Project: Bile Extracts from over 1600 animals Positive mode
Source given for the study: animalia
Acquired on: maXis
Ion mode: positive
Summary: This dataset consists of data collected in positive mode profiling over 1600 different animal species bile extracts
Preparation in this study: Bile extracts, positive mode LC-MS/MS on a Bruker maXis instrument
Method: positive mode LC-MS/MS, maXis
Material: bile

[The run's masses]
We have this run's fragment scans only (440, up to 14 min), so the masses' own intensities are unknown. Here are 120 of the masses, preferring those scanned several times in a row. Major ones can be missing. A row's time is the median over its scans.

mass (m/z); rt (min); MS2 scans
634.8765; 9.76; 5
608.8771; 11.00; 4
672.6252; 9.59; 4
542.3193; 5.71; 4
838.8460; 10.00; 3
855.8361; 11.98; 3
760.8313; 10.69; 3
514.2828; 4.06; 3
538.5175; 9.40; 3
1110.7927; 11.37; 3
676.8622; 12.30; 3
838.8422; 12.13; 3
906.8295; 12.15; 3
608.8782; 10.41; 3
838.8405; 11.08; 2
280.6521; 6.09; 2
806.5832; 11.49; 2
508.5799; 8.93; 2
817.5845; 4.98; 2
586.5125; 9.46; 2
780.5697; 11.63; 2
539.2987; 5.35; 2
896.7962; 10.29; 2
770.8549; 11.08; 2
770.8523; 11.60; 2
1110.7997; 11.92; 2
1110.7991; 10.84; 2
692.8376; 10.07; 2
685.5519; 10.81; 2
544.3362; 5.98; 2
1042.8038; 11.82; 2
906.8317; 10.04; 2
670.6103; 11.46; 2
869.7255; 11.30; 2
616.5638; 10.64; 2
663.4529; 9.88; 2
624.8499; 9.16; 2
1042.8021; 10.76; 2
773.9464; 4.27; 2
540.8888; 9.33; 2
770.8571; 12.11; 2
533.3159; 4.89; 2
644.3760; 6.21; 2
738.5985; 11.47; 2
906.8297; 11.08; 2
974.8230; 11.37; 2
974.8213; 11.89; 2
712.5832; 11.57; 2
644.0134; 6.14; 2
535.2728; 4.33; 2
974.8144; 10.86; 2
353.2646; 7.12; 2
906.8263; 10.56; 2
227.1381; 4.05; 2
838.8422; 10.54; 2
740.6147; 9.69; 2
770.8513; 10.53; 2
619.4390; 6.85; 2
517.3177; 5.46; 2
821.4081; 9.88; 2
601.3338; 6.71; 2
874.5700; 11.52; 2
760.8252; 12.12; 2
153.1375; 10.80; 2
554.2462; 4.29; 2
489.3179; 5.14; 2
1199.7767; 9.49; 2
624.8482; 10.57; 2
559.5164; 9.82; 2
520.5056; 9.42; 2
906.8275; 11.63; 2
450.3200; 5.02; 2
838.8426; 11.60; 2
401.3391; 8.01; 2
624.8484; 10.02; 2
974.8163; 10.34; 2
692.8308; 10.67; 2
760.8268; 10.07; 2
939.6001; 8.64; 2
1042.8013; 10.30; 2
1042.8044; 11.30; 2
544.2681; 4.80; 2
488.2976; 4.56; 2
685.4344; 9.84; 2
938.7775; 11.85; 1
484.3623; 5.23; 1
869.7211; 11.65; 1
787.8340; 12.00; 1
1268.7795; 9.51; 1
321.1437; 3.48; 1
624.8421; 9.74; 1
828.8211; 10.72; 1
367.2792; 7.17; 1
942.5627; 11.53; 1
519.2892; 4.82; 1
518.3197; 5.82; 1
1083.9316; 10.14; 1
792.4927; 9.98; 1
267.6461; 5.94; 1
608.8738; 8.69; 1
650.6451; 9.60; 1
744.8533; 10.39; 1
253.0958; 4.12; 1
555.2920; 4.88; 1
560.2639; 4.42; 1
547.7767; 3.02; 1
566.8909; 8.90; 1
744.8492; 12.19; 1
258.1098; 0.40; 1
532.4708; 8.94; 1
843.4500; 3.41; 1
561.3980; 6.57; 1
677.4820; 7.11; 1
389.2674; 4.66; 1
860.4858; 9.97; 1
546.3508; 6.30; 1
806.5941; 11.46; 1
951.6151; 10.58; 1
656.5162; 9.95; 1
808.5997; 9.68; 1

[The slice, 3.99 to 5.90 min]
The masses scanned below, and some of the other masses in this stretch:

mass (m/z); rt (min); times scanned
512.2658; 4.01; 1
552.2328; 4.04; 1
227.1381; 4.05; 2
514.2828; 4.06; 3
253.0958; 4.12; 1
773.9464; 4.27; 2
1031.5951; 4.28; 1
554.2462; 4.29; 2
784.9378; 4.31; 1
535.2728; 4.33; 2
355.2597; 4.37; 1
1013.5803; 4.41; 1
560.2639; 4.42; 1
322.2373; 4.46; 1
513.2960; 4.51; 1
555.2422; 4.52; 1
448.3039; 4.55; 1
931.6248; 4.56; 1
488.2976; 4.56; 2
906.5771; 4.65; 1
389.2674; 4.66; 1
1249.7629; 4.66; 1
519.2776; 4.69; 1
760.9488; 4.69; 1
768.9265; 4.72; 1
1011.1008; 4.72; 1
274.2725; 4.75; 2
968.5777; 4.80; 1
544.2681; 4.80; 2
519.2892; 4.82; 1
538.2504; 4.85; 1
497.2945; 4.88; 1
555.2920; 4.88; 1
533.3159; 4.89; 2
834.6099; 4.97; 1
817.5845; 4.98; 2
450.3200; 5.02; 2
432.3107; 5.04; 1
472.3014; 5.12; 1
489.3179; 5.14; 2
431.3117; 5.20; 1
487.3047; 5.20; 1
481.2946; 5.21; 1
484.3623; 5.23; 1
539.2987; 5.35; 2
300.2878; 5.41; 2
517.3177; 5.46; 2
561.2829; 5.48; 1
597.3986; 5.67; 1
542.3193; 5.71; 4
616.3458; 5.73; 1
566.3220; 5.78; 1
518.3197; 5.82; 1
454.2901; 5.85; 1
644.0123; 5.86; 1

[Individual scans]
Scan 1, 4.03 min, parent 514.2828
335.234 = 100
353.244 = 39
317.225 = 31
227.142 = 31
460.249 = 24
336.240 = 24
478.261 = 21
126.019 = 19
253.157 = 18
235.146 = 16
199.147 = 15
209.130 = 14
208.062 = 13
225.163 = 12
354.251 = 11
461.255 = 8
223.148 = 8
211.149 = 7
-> [M+H]+ of C26H43NO7S, probably 7-oxo-taurodeoxycholate, CC(CCC(=O)NCCS(=O)(=O)O)C1CCC2C3C(=O)CC4CC(O)CCC4(C)C3CC(O)C12C. Confidence 0.70.
Chance of each structure for C26H43NO7S [M+H]+:
7-oxo-taurodeoxycholate, CC(CCC(=O)NCCS(=O)(=O)O)C1CCC2C3C(=O)CC4CC(O)CCC4(C)C3CC(O)C12C 70%
something else 30%

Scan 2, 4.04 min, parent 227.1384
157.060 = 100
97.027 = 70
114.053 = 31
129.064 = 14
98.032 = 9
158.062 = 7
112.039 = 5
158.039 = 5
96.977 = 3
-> [M+H]+ of C11H18N2O3; best candidate, uncertain: pentobarbital, CCCC(C)C1(CC)C(=O)NC(=O)NC1=O. Confidence 0.57.
Chance of each structure for C11H18N2O3 [M+H]+:
pentobarbital, CCCC(C)C1(CC)C(=O)NC(=O)NC1=O 57%
5-ethyl-5-pentan-3-yl-1,3-diazinane-2,4,6-trione, CCC(CC)C1(CC)C(=O)NC(=O)NC1=O 6%
Amobarbital, CCC1(CCC(C)C)C(=O)N=C(O)NC1=O 6%
5-ethyl-1-pentan-2-yl-1,3-diazinane-2,4,6-trione, CCCC(C)N1C(=O)NC(=O)C(CC)C1=O 5%
something else 26%

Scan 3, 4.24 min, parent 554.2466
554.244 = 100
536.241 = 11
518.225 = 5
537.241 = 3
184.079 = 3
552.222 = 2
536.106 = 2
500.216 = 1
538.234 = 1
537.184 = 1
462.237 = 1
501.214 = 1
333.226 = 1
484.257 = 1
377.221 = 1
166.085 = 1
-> Tentative composition C29H36N3O8+. A better scan would help confirm this. Confidence 0.75.

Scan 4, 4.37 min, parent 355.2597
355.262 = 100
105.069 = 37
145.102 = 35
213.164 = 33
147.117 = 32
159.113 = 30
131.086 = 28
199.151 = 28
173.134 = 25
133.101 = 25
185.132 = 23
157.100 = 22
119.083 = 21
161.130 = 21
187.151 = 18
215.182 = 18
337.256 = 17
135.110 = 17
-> Tentative composition C24H35O2+.

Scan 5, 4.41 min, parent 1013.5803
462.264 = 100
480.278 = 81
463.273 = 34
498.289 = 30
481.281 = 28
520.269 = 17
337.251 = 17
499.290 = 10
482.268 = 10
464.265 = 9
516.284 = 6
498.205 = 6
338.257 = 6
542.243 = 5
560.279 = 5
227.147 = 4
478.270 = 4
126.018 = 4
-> Tentative composition C52H89N2O13S2+. This ion alone may not settle the call. Confidence 0.65.

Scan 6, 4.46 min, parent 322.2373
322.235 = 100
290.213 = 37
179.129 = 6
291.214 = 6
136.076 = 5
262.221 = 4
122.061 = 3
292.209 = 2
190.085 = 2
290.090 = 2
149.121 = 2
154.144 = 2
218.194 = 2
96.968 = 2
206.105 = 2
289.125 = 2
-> Tentative composition C19H32NO3+. A better scan would help confirm this. Confidence 0.78.

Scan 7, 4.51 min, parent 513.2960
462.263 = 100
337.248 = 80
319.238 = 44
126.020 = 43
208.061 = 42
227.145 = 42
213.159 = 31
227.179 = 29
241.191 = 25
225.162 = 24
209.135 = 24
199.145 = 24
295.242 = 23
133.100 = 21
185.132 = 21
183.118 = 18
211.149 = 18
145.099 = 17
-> Tentative composition C26H45N2O6S+. This ion alone may not settle the call. Confidence 0.57.

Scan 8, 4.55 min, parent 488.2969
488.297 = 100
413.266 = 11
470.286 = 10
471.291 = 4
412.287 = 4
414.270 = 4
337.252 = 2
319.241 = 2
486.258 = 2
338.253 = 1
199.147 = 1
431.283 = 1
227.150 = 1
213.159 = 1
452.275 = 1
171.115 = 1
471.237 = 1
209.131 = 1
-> [M+Na]+ of C26H43NO6; best candidate, uncertain: glycocholic acid, CC(CCC(=O)NCC(=O)O)C1CCC2C3C(O)CC4CC(O)CCC4(C)C3CC(O)C12C. Confidence 0.55. Likely class: Steroids and steroid derivatives.
Chance of each structure for C26H43NO6 [M+Na]+:
glycocholic acid, CC(CCC(=O)NCC(=O)O)C1CCC2C3C(O)CC4CC(O)CCC4(C)C3CC(O)C12C 55%
CC(CCC(=O)NCC(=O)O)C1CCC2C3CC(O)C4CC(O)CCC4(C)C3CC(O)C12C 4%
something else 41%

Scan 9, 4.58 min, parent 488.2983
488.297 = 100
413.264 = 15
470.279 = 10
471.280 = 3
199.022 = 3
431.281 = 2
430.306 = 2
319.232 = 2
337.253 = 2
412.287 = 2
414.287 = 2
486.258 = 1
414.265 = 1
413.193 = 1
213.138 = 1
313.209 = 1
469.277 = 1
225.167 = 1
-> Tentatively glycocholic acid, CC(CCC(=O)NCC(=O)O)C1CCC2C3C(O)CC4CC(O)CCC4(C)C3CC(O)C12C or a related isomer (C26H43NO6, [M+Na]+). Confidence 0.60.

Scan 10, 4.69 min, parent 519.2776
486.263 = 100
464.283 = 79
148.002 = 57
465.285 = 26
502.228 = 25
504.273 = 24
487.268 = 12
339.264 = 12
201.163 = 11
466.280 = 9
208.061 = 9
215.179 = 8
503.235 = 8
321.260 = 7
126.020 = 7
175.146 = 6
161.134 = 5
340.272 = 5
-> Tentative composition C27H44NaO6S+. This ion alone may not settle the call. Some main peaks are unassigned, so the spectrum may be mixed.

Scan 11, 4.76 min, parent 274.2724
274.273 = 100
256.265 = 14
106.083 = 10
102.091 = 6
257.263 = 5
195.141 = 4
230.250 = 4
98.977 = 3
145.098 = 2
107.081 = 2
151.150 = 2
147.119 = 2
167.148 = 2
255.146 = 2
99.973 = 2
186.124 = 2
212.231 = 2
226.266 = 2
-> Tentative composition C16H36NO2+.

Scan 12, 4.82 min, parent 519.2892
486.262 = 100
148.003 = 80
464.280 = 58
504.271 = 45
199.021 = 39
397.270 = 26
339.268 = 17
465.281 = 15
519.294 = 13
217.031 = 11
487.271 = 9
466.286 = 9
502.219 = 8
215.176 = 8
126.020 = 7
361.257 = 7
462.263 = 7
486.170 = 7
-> Ion formula C27H44NaO8+; adduct and structure open. A better scan would help confirm this.

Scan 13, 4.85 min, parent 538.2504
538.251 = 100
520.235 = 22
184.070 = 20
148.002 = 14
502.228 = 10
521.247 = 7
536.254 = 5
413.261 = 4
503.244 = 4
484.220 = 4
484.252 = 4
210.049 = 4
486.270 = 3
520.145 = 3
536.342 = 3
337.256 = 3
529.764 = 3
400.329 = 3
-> Mass differences fit 2 H2O to 502.228, 3 H2O to 484.220.

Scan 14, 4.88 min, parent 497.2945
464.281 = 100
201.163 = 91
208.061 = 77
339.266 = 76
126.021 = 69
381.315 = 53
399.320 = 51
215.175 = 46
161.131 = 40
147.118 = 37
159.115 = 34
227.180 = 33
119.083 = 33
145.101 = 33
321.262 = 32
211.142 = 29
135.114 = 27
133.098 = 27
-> Ion C27H45O6S+, likely [M+H-2H2O]+ of C27H48O8S; structure open. A better scan would help confirm this. Confidence 0.75.
Chance of each structure for C27H48O8S [M+H-2H2O]+:
CC(COS(=O)(=O)O)C(O)CCC(C)C1CCC2C3C(O)CC4CC(O)CCC4(C)C3CC(O)C12C 4%
CC(CO)C(CCC(C)C1CCC2C3C(O)CC4CC(O)CCC4(C)C3CC(O)C12C)OS(=O)(=O)O (in silico) 3%
5b-Cyprinol sulfate, CC(CCCC(CO)COS(=O)(=O)O)C1CCC2C3C(O)CC4CC(O)CCC4(C)C3CC(O)C12C 3%
something else 90%

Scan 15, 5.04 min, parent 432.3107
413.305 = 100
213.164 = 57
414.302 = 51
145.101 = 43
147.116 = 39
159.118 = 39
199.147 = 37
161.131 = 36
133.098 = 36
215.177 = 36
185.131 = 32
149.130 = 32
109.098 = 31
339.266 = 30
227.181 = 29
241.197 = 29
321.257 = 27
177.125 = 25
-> Ion formula C26H42NO4+; adduct and structure open. A better scan would help confirm this. Confidence 0.96.

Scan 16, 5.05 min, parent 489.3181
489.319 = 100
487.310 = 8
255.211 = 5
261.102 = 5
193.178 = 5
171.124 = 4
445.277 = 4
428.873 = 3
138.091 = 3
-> Ion formula C27H46NaO6+; adduct and structure open. A better scan would help confirm this.

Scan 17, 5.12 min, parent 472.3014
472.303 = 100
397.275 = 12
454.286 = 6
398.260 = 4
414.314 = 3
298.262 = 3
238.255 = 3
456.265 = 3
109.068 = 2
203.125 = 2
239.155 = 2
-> [M+Na]+ of C26H43NO5, probably glycodeoxycholic acid, CC(CCC(=O)NCC(=O)O)C1CCC2C3CCC4CC(O)CCC4(C)C3CC(O)C12C. A better scan would help confirm this. Confidence 0.74.
Chance of each structure for C26H43NO5 [M+Na]+:
glycodeoxycholic acid, CC(CCC(=O)NCC(=O)O)C1CCC2C3CCC4CC(O)CCC4(C)C3CC(O)C12C 74%
something else 26%

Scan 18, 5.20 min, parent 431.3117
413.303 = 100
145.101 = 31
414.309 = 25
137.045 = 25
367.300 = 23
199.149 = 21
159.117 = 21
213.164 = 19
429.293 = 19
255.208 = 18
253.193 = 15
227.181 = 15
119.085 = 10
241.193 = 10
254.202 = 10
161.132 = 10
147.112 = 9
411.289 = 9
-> Ion formula C27H43O4+; adduct and structure open. A better scan would help confirm this. Confidence 0.96.

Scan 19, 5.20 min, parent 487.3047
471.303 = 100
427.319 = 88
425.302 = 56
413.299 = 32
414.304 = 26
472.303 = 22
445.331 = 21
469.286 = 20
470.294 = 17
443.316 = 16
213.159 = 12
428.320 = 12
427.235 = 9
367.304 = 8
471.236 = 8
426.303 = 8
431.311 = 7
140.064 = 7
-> Ion formula C29H43O6+; adduct and structure open. A better scan would help confirm this. Some main peaks are unassigned, so the spectrum may be mixed.

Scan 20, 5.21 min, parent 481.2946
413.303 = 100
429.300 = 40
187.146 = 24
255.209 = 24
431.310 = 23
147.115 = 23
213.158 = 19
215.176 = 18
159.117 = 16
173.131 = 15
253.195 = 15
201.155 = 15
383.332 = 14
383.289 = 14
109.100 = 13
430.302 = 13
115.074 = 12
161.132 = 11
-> Ion C27H45O5S+, likely [M+H-2H2O]+ of C27H48O7S; structure open. A better scan would help confirm this. Confidence 0.72.

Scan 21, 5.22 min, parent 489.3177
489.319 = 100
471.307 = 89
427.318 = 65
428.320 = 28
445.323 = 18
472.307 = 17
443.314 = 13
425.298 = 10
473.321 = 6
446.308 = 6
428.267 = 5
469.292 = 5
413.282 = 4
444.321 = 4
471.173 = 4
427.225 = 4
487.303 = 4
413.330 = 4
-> Ion C27H46NaO6+, likely [M+Na]+ of C27H46O6; structure open. Confidence 0.94.
Chance of each structure for C27H46O6 [M+Na]+:
CC(CCC(O)C(C)C(=O)O)C1CCC2C3C(O)CC4CC(O)CCC4(C)C3CC(O)C12C 7%
CC(CCCC(C)(O)C(=O)O)C1CCC2C3C(O)CC4CC(O)CCC4(C)C3CC(O)C12C 5%
something else 88%

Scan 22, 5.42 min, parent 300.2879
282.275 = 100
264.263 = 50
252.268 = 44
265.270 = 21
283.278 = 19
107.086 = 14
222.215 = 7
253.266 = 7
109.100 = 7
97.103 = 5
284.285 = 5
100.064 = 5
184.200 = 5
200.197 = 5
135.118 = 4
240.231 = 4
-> Ion C18H38NO2+, likely [M+H]+ of C18H37NO2; structure open. A better scan would help confirm this. Confidence 0.84.

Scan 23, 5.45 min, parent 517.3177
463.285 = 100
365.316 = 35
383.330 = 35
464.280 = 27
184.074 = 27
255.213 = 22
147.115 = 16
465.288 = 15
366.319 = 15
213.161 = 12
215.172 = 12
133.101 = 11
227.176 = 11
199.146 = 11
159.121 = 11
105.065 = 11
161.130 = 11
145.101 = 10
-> Ion C27H49O7S+, likely [M+H]+ of C27H48O7S; structure open. Confidence 0.86.
Chance of each structure for C27H48O7S [M+H]+:
CC(CCCC(C)C1CCC2C3C(O)CC4CC(O)CCC4(C)C3CC(O)C12C)COS(=O)(=O)O (in silico) 13%
something else 87%

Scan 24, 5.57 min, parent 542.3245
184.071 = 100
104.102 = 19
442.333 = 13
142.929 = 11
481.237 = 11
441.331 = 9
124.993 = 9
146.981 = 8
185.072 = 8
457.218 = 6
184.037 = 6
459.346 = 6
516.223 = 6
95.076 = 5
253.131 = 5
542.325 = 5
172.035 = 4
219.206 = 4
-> A weak lead: LPC 20:5, C28H48NO7P, [M+H]+. A better scan would help confirm this. Confidence 0.69.

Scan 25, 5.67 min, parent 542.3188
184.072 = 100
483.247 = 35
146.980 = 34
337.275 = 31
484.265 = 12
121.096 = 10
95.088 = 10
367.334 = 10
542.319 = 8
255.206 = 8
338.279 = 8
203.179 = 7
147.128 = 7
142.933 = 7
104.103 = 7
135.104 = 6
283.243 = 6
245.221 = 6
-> A weak lead: LPC 20:5, C28H48NO7P, [M+H]+. A better scan would help confirm this. Confidence 0.52.

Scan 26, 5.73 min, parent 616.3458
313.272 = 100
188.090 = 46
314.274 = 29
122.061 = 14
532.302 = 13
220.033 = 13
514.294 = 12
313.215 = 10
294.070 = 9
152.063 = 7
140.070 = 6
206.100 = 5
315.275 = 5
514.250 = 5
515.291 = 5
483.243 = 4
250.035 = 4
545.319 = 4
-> Ion C27H55NO12P+, likely [M+H]+ of C27H54NO12P; structure open. Confidence 0.87.
Chance of each structure for C27H54NO12P [M+H]+:
CCCCCCCCCCCCCCCC(=O)OCC(O)COP(=O)(O)OCCNCC1(O)OCC(O)C(O)C1O 41%
CCCCCCCCCCCCCCCC(=O)OC(CO)COP(=O)(O)OCCNCC1(O)OCC(O)C(O)C1O 13%
something else 46%

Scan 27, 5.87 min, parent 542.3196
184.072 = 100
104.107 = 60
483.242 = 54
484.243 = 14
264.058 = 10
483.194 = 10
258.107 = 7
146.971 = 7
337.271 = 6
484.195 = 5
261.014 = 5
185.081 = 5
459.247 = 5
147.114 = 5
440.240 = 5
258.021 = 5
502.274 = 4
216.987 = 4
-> Tentative composition C26H50NNaO7P+. Confidence 0.73.

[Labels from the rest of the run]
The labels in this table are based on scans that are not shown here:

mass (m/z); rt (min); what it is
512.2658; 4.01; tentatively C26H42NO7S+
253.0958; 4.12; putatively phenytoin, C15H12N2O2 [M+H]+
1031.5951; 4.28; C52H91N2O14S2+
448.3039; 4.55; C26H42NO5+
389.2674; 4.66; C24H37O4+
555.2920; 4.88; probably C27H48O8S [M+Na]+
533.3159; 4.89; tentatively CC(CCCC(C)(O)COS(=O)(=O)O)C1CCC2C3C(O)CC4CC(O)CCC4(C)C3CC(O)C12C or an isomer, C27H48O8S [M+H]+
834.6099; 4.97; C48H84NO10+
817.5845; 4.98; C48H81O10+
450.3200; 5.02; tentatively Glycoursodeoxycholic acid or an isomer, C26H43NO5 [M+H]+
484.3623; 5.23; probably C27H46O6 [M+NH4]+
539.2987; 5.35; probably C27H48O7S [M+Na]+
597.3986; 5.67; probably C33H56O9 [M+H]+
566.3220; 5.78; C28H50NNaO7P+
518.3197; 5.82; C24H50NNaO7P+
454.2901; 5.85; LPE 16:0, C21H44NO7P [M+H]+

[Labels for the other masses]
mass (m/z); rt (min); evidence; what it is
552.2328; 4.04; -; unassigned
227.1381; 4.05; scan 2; tentatively pentobarbital, C11H18N2O3 [M+H]+
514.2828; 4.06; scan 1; likely 7-oxo-taurodeoxycholate, C26H43NO7S [M+H]+
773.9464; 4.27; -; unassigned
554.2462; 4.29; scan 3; tentatively C29H36N3O8+
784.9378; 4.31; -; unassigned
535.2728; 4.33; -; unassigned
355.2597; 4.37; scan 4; tentatively C24H35O2+
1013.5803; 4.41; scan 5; tentatively C52H89N2O13S2+
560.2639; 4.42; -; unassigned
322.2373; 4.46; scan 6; tentatively C19H32NO3+
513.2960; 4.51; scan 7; tentatively C26H45N2O6S+
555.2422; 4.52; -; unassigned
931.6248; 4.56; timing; probably [2M+H]+ of the molecule that gives 488.2976 (tentatively glycocholic acid)
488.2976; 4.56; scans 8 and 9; tentatively glycocholic acid, C26H43NO6 [M+Na]+
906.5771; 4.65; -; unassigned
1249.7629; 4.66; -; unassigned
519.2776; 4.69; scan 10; tentatively C27H44NaO6S+ (the spectrum may be mixed)
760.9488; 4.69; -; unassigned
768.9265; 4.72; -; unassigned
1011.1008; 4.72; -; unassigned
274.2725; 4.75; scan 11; tentatively C16H36NO2+
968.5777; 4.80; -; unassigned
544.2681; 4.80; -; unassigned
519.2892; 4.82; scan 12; probably C27H44NaO8+
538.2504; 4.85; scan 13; unassigned
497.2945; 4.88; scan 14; probably C27H48O8S [M+H-2H2O]+
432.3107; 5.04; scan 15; probably C26H42NO4+
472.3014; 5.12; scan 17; likely glycodeoxycholic acid, C26H43NO5 [M+Na]+
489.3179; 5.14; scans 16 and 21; probably C27H46O6 [M+Na]+
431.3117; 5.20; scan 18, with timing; probably [M+H-2H2O]+ of the molecule that gives 484.3623 (C27H46O6)
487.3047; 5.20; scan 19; probably C29H43O6+ (the spectrum may be mixed)
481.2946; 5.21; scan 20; probably C27H48O7S [M+H-2H2O]+
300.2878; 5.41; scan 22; probably C18H37NO2 [M+H]+
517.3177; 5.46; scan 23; probably C27H48O7S [M+H]+
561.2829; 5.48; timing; probably [M+2Na-H]+ of the molecule that gives 517.3177 (C27H48O7S)
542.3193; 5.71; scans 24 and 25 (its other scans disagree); tentatively LPC 20:5, C28H48NO7P [M+H]+
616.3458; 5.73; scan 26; probably C27H54NO12P [M+H]+
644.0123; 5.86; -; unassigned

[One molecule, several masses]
- At 4.56 min, 2 masses probably come from one molecule, tentatively glycocholic acid (C26H43NO6): 488.2976 [M+Na]+ and 931.6248 [2M+H]+.
- At 5.23 min, 2 masses probably come from one molecule, C27H46O6: 484.3623 [M+NH4]+ and 431.3117 [M+H-2H2O]+.
- At 5.46 min, 2 masses probably come from one molecule, C27H48O7S: 517.3177 [M+H]+ and 561.2829 [M+2Na-H]+.